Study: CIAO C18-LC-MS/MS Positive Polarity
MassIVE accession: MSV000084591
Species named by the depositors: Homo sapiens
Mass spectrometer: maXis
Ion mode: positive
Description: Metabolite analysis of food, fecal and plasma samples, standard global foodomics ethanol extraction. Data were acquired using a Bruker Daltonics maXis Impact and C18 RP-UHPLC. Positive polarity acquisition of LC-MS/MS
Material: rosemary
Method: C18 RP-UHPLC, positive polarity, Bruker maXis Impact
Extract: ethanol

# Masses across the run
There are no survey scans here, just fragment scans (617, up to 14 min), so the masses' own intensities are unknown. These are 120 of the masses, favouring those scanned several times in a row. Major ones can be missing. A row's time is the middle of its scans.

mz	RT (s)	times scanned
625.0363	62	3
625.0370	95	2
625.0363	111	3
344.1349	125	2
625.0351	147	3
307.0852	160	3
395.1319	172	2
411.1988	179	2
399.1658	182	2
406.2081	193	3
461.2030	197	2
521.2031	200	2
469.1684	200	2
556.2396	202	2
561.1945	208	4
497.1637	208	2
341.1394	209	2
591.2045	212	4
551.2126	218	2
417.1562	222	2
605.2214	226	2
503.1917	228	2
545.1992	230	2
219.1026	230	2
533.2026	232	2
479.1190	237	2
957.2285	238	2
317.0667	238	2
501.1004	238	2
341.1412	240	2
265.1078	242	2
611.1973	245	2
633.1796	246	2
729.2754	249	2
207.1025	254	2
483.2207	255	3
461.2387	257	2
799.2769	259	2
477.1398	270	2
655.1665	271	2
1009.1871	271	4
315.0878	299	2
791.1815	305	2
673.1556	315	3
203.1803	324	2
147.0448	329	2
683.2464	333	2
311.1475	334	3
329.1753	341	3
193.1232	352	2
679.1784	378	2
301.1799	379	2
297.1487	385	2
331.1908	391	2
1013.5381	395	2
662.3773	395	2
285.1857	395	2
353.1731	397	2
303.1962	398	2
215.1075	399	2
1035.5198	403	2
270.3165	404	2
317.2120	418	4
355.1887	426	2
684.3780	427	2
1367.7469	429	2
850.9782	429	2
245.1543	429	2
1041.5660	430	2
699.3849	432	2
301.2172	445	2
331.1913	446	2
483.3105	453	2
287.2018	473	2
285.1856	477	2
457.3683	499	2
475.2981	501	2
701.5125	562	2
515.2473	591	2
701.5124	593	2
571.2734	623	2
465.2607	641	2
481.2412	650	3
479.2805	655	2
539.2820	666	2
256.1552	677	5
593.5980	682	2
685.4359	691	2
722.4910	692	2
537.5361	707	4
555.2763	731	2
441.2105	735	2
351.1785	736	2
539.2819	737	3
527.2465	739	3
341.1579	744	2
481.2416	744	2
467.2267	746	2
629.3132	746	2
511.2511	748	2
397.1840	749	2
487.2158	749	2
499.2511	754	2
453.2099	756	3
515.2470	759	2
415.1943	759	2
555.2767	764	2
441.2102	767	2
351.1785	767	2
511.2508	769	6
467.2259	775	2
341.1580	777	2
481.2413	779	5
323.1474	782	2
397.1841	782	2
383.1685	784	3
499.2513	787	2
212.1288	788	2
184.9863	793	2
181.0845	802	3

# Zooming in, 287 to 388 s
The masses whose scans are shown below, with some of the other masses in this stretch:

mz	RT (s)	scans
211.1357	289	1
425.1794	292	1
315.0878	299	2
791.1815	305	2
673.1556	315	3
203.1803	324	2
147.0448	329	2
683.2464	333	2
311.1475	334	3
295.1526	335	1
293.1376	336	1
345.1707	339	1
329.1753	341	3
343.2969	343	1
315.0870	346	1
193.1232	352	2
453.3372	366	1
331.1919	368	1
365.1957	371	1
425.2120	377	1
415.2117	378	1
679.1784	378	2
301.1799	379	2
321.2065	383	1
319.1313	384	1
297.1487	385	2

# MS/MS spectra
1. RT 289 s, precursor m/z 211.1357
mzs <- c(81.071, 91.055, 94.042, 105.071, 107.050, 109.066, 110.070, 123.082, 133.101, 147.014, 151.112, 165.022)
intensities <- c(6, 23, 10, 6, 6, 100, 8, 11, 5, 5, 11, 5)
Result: By mass alone: 123.082 C8H11O+, 105.071 C8H9+, 81.071 C6H9+.

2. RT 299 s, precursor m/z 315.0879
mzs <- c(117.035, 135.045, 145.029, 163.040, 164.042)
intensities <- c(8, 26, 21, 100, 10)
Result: C17H15O6+; most likely C17H14O6 as [M+H]+. No structure assigned.
Ranked candidates for C17H14O6 [M+H]+:
0.27 3,4-Dihydroxycinnamoyl-(Z)-2-(3,4-dihydroxyphenyl)ethenol, O=C(C=Cc1ccc(O)c(O)c1)OC=Cc1ccc(O)c(O)c1
0.06 O=C(C=Cc1ccc(O)c(O)c1)Cc1ccc(O)cc1C(=O)O
0.04 O=C(C=Cc1ccc(O)c(O)c1)OC=Cc1cc(O)cc(O)c1
0.63 not listed
Peaks:
163.040 = C9H7O3+
145.029 = C9H5O2+
135.045 = C8H7O2+
117.035 = C8H5O+

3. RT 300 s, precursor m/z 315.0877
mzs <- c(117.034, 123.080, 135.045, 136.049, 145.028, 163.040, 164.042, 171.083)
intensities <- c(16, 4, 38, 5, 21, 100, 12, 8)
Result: C17H15O6+; most likely C17H14O6 as [M+H]+. No structure assigned.
Ranked candidates for C17H14O6 [M+H]+:
0.27 3,4-Dihydroxycinnamoyl-(Z)-2-(3,4-dihydroxyphenyl)ethenol, O=C(C=Cc1ccc(O)c(O)c1)OC=Cc1ccc(O)c(O)c1
0.06 O=C(C=Cc1ccc(O)c(O)c1)Cc1ccc(O)cc1C(=O)O
0.04 O=C(C=Cc1ccc(O)c(O)c1)OC=Cc1cc(O)cc(O)c1
0.63 not listed
Peaks:
163.040 = C9H7O3+
135.045 = C8H7O2+
117.034 = C8H5O+

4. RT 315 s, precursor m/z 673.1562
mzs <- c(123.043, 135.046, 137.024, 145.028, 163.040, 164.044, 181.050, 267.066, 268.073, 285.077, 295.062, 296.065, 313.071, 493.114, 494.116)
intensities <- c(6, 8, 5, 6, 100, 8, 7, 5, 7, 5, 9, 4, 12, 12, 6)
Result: C35H29O14+; most likely C35H28O14 as [M+H]+. No structure assigned. A better scan would help confirm this.
Peaks:
493.114 = C26H21O10+
313.071 = C17H13O6+
295.062 = C17H11O5+
285.077 = C16H13O5+
267.066 = C16H11O4+
181.050 = C9H9O4+
163.040 = C9H7O3+
137.024 = C7H5O3+
135.046 = C8H7O2+

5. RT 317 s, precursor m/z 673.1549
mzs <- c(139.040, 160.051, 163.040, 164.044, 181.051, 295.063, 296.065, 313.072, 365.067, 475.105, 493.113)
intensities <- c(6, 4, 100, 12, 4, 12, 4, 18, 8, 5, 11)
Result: C35H29O14+; most likely C35H28O14 as [M+H]+. No structure assigned. A better scan would help confirm this.
Peaks:
475.105 = C26H19O9+
365.067 = C20H13O7+
313.072 = C17H13O6+
295.063 = C17H11O5+
181.051 = C9H9O4+
163.040 = C9H7O3+
139.040 = C7H7O3+

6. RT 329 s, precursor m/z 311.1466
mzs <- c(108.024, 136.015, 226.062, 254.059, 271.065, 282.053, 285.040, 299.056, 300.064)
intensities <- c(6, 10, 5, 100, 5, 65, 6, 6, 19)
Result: Best ion formula, uncertain: C14H24NaO6+. This spectrum alone may not be enough to confirm it. Some main peaks are unassigned, so the spectrum may be mixed.

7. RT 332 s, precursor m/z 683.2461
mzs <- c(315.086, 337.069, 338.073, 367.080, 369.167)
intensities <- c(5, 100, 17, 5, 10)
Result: Ranked ion formulas (unconfirmed): C37H40NaO11+, score 0.20.

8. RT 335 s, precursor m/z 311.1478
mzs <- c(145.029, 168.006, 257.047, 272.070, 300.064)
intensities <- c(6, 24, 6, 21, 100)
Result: Best ion formula, uncertain: C14H24NaO6+. This spectrum alone may not be enough to confirm it. Some main peaks are unassigned, so the spectrum may be mixed.

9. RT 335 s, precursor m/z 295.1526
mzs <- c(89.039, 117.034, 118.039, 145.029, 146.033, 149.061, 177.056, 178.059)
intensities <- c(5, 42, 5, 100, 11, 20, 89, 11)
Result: Best ion formula, uncertain: C14H24NaO5+. This spectrum alone may not be enough to confirm it.

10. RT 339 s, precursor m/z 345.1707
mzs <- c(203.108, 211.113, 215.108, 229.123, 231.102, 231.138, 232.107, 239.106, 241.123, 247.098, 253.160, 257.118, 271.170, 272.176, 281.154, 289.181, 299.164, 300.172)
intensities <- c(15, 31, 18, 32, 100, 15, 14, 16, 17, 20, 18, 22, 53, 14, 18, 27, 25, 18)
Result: Ion formula C20H25O5+; adduct and structure open.
Peaks:
300.172 = C19H24O3+•
299.164 = C19H23O3+ loss of CH2O2
289.181 = C18H25O3+ loss of C2O2
281.154 = C19H21O2+ loss of CH2O2 + H2O
271.170 = C18H23O2+ loss of C2H2O3
257.118 = C16H17O3+ loss of C4H8O2
253.160 = C18H21O+ loss of C2H4O4
247.098 = C14H15O4+ loss of C6H10O
241.123 = C16H17O2+
239.106 = C16H15O2+
231.138 = C15H19O2+
231.102 = C14H15O3+
229.123 = C15H17O2+
215.108 = C14H15O2+
211.113 = C15H15O+
203.108 = C13H15O2+

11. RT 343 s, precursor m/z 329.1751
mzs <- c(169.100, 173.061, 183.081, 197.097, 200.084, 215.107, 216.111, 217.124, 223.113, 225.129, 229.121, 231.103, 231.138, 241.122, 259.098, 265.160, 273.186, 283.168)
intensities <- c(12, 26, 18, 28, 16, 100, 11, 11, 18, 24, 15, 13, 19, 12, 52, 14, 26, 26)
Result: Ion formula C20H25O4+; adduct and structure open.
Peaks:
273.186 = C18H25O2+ loss of C2O2
265.160 = C19H21O+ loss of CH2O2 + H2O
259.098 = C15H15O4+ loss of C5H10
241.122 = C16H17O2+ loss of C4H8O2
231.138 = C15H19O2+ loss of C5H6O2
231.103 = C14H15O3+ loss of C6H10O
225.129 = C16H17O+
223.113 = C16H15O+
217.124 = C14H17O2+
215.107 = C14H15O2+
200.084 = C13H12O2+•
197.097 = C14H13O+
183.081 = C13H11O+
173.061 = C11H9O2+

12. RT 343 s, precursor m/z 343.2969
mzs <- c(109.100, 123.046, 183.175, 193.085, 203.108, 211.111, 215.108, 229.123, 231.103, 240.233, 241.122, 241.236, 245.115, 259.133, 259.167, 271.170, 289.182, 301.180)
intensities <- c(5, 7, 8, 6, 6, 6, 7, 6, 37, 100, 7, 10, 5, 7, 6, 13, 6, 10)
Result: Ion formula C19H39N2O3+; adduct and structure open. Likely class: Carboxylic acids and derivatives.
Peaks:
240.233 = C15H30NO+
183.175 = C12H23O+

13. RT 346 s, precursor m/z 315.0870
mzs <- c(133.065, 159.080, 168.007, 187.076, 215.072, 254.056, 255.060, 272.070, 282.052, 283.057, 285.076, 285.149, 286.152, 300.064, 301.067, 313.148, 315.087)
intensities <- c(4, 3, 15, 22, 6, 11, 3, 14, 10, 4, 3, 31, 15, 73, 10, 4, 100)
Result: C17H15O6+; most likely C17H14O6 as [M+H]+. No structure assigned.
Peaks:
315.087 = C17H15O6+ (precursor)
300.064 = C16H12O6+•
285.076 = C16H13O5+ loss of CH2O
282.052 = C16H10O5+•
272.070 = C15H12O5+•
215.072 = C13H11O3+
187.076 = C12H11O2+
168.007 = C7H4O5+•
133.065 = C9H9O+

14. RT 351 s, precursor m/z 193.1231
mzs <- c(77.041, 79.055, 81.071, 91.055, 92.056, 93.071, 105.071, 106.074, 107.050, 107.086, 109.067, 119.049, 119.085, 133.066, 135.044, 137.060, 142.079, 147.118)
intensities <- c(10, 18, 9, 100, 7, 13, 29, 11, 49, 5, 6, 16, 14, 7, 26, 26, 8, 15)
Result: Ion formula C12H17O2+; adduct and structure open.
Peaks:
147.118 = C11H15+ loss of CH2O2
135.044 = C8H7O2+ loss of C4H10
133.066 = C9H9O+ loss of C3H8O
119.085 = C9H11+ loss of C3H6O2
107.086 = C8H11+ loss of C4H6O2
107.050 = C7H7O+ loss of C5H10O
105.071 = C8H9+ loss of C4H8O2
93.071 = C7H9+
91.055 = C7H7+
81.071 = C6H9+
79.055 = C6H7+

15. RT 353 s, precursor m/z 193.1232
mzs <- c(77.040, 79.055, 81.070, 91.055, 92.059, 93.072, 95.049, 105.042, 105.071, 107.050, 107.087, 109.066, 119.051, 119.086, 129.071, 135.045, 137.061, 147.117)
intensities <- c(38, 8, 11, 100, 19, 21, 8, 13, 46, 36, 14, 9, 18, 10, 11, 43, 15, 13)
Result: [M+H]+ of C12H16O2; best candidate, uncertain: Senkyunolide A, CCCCC1OC(=O)C2=C1CCC=C2.
Ranked candidates for C12H16O2 [M+H]+:
0.55 Senkyunolide A, CCCCC1OC(=O)C2=C1CCC=C2
0.05 3-butan-2-yl-4,5-dihydro-3H-2-benzofuran-1-one, CCC(C)C1OC(=O)C2=C1CCC=C2
0.40 not listed
Peaks:
147.117 = C11H15+ loss of CH2O2
135.045 = C8H7O2+ loss of C4H10
129.071 = C10H9+
119.086 = C9H11+ loss of C3H6O2
119.051 = C8H7O+ loss of C4H10O
109.066 = C7H9O+ loss of C5H8O
107.087 = C8H11+ loss of C4H6O2
107.050 = C7H7O+ loss of C5H10O
105.071 = C8H9+ loss of C4H8O2
95.049 = C6H7O+ loss of C6H10O
91.055 = C7H7+
81.070 = C6H9+
79.055 = C6H7+
77.040 = C6H5+

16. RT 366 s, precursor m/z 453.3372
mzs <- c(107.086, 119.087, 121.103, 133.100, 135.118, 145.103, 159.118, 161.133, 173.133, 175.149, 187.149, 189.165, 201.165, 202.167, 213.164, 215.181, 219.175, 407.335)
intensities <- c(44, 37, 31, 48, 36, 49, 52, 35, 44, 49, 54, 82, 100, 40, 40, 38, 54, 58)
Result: Ion formula C30H45O3+; adduct and structure open. Likely class: Prenol lipids.
Peaks:
407.335 = C29H43O+ loss of CH2O2
219.175 = C15H23O+
215.181 = C16H23+
213.164 = C16H21+
201.165 = C15H21+
189.165 = C14H21+
187.149 = C14H19+
175.149 = C13H19+
173.133 = C13H17+
161.133 = C12H17+
159.118 = C12H15+
145.103 = C11H13+
135.118 = C10H15+
119.087 = C9H11+
107.086 = C8H11+

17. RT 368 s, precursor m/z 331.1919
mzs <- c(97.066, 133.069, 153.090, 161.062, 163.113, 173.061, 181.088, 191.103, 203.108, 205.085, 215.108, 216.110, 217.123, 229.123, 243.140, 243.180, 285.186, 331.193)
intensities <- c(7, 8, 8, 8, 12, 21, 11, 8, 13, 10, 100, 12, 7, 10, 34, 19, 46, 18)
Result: C20H27O4+; most likely C20H26O4 as [M+H]+. No structure assigned. Likely class: Prenol lipids.
Ranked candidates for C20H26O4 [M+H]+:
0.11 CC(C)c1cc2c(cc1O)C1(C(=O)O)CCCC(C)(C)C1CC2=O
0.07 Carnosol, CC(C)c1cc2c(c(O)c1O)C13CCCC(C)(C)C1CC2OC3=O
0.06 CC(C)c1cc2c(cc1O)C1(C(=O)O)CC(=O)CC(C)(C)C1CC2
0.04 CC(C)c1c(O)cc2c(c1O)C1CC3C(C)(C)CCCC23C(=O)O1
0.72 not listed
Peaks:
331.193 = C20H27O4+ (precursor)
285.186 = C19H25O2+ loss of CH2O2
243.140 = C16H19O2+ loss of C4H8O2
229.123 = C15H17O2+
217.123 = C14H17O2+
215.108 = C14H15O2+
203.108 = C13H15O2+
181.088 = C10H13O3+
173.061 = C11H9O2+
163.113 = C11H15O+
97.066 = C6H9O+

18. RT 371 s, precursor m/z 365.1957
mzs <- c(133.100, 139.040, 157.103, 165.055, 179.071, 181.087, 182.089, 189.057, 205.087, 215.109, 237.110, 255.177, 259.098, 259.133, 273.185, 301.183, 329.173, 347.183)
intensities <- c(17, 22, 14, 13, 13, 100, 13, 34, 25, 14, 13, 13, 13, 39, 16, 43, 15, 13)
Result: C20H29O6+; most likely C20H28O6 as [M+H]+. No structure assigned.
Peaks:
301.183 = C19H25O3+ loss of CH2O2 + H2O
273.185 = C18H25O2+ loss of C2H4O4
259.133 = C16H19O3+
255.177 = C18H23O+
215.109 = C14H15O2+
205.087 = C12H13O3+
181.087 = C10H13O3+
179.071 = C10H11O3+
165.055 = C9H9O3+
157.103 = C12H13+
139.040 = C7H7O3+

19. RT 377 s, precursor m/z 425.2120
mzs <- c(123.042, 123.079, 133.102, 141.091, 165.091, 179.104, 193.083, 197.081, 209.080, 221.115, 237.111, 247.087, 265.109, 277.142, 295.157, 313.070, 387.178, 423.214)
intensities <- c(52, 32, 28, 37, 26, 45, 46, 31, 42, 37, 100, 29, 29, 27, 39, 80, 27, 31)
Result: By mass alone: 133.102 C10H13+.

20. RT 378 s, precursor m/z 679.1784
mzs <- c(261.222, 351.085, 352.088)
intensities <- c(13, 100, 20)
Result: Ion formula C36H32NaO12+; adduct and structure open.

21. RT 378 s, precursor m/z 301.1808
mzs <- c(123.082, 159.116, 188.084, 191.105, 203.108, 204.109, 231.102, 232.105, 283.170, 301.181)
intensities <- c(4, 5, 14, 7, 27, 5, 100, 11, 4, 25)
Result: Best ion formula, uncertain: C19H25O3+.
Peaks:
301.181 = C19H25O3+ (precursor)
283.170 = C19H23O2+ loss of H2O
231.102 = C14H15O3+ loss of C5H10
203.108 = C13H15O2+ loss of C6H10O
188.084 = C12H12O2+•
123.082 = C8H11O+

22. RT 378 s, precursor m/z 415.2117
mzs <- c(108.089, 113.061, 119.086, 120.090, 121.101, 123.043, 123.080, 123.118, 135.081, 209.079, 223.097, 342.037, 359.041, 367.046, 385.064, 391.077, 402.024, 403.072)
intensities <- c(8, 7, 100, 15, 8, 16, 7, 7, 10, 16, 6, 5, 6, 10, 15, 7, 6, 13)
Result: C24H31O6+; most likely C24H30O6 as [M+H]+. No structure assigned.
Peaks:
223.097 = C12H15O4+
135.081 = C9H11O+
123.118 = C9H15+
123.080 = C8H11O+
121.101 = C9H13+
119.086 = C9H11+
113.061 = C6H9O2+

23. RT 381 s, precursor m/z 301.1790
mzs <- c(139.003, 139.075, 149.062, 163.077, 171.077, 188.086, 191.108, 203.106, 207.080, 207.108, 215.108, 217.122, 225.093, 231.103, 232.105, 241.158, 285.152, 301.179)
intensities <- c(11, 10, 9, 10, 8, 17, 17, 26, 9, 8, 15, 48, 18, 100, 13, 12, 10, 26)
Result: Mass differences fit C2H4O2 to 241.158.

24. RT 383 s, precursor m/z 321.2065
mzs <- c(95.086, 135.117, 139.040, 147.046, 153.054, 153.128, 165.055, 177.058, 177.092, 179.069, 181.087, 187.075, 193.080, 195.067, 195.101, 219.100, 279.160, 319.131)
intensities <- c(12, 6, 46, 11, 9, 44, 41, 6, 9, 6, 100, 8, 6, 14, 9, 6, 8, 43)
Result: C19H29O4+; most likely C19H28O4 as [M+H]+. No structure assigned.
Peaks:
279.160 = C16H23O4+ loss of C3H6
195.067 = C10H11O4+
181.087 = C10H13O3+
177.092 = C11H13O2+
165.055 = C9H9O3+
153.128 = C10H17O+
139.040 = C7H7O3+
135.117 = C10H15+
95.086 = C7H11+

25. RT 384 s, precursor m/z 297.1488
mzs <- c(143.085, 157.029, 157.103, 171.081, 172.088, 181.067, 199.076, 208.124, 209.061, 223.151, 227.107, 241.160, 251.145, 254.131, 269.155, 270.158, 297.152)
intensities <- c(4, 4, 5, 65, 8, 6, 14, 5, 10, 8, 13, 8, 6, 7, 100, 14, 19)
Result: Ion formula C19H21O3+; adduct and structure open.
Peaks:
297.152 = C19H21O3+ (precursor)
269.155 = C18H21O2+ loss of CO
251.145 = C18H19O+ loss of CH2O2
241.160 = C17H21O+ loss of C2O2
227.107 = C15H15O2+ loss of C4H6O
209.061 = C14H9O2+ loss of C5H12O
199.076 = C13H11O2+ loss of C6H10O
181.067 = C13H9O+
171.081 = C12H11O+
157.103 = C12H13+

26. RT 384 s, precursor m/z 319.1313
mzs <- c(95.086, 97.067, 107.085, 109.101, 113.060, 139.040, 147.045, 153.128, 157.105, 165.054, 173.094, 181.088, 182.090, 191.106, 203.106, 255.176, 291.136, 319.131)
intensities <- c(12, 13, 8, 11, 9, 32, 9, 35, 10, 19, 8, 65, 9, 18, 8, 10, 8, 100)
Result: Ion formula C19H20NaO3+; adduct and structure open. This ion alone may not settle the call.

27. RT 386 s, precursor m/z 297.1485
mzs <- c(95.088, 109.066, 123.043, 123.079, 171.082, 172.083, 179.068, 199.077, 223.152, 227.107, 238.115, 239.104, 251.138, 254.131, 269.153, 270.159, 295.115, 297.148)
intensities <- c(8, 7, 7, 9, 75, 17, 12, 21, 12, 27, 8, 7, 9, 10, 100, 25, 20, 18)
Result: Mass differences fit CO to 269.153. By mass alone: 109.066 C7H9O+.

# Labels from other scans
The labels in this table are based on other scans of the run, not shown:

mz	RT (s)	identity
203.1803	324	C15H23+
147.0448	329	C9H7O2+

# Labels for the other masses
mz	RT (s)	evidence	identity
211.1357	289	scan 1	not assigned
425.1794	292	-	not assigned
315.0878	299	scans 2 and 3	probably C17H14O6 [M+H]+
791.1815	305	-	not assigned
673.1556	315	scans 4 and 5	probably C35H28O14 [M+H]+
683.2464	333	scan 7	not assigned
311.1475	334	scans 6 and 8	tentatively C14H24NaO6+ (the spectrum may be mixed)
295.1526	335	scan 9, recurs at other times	tentatively C14H24NaO5+ (perhaps background, or a peak's tail)
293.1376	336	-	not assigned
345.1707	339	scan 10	C20H25O5+
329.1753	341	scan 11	C20H25O4+
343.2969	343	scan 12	C19H39N2O3+
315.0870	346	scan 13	probably C17H14O6 [M+H]+
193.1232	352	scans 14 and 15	tentatively Senkyunolide A, C12H16O2 [M+H]+
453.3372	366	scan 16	C30H45O3+
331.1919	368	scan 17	probably C20H26O4 [M+H]+
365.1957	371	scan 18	probably C20H28O6 [M+H]+
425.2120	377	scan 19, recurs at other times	not assigned (perhaps background, or a peak's tail)
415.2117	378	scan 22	probably C24H30O6 [M+H]+
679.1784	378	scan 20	C36H32NaO12+
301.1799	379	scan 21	tentatively C19H25O3+
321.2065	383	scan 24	probably C19H28O4 [M+H]+
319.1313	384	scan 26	probably C19H20NaO3+
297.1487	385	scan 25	C19H21O3+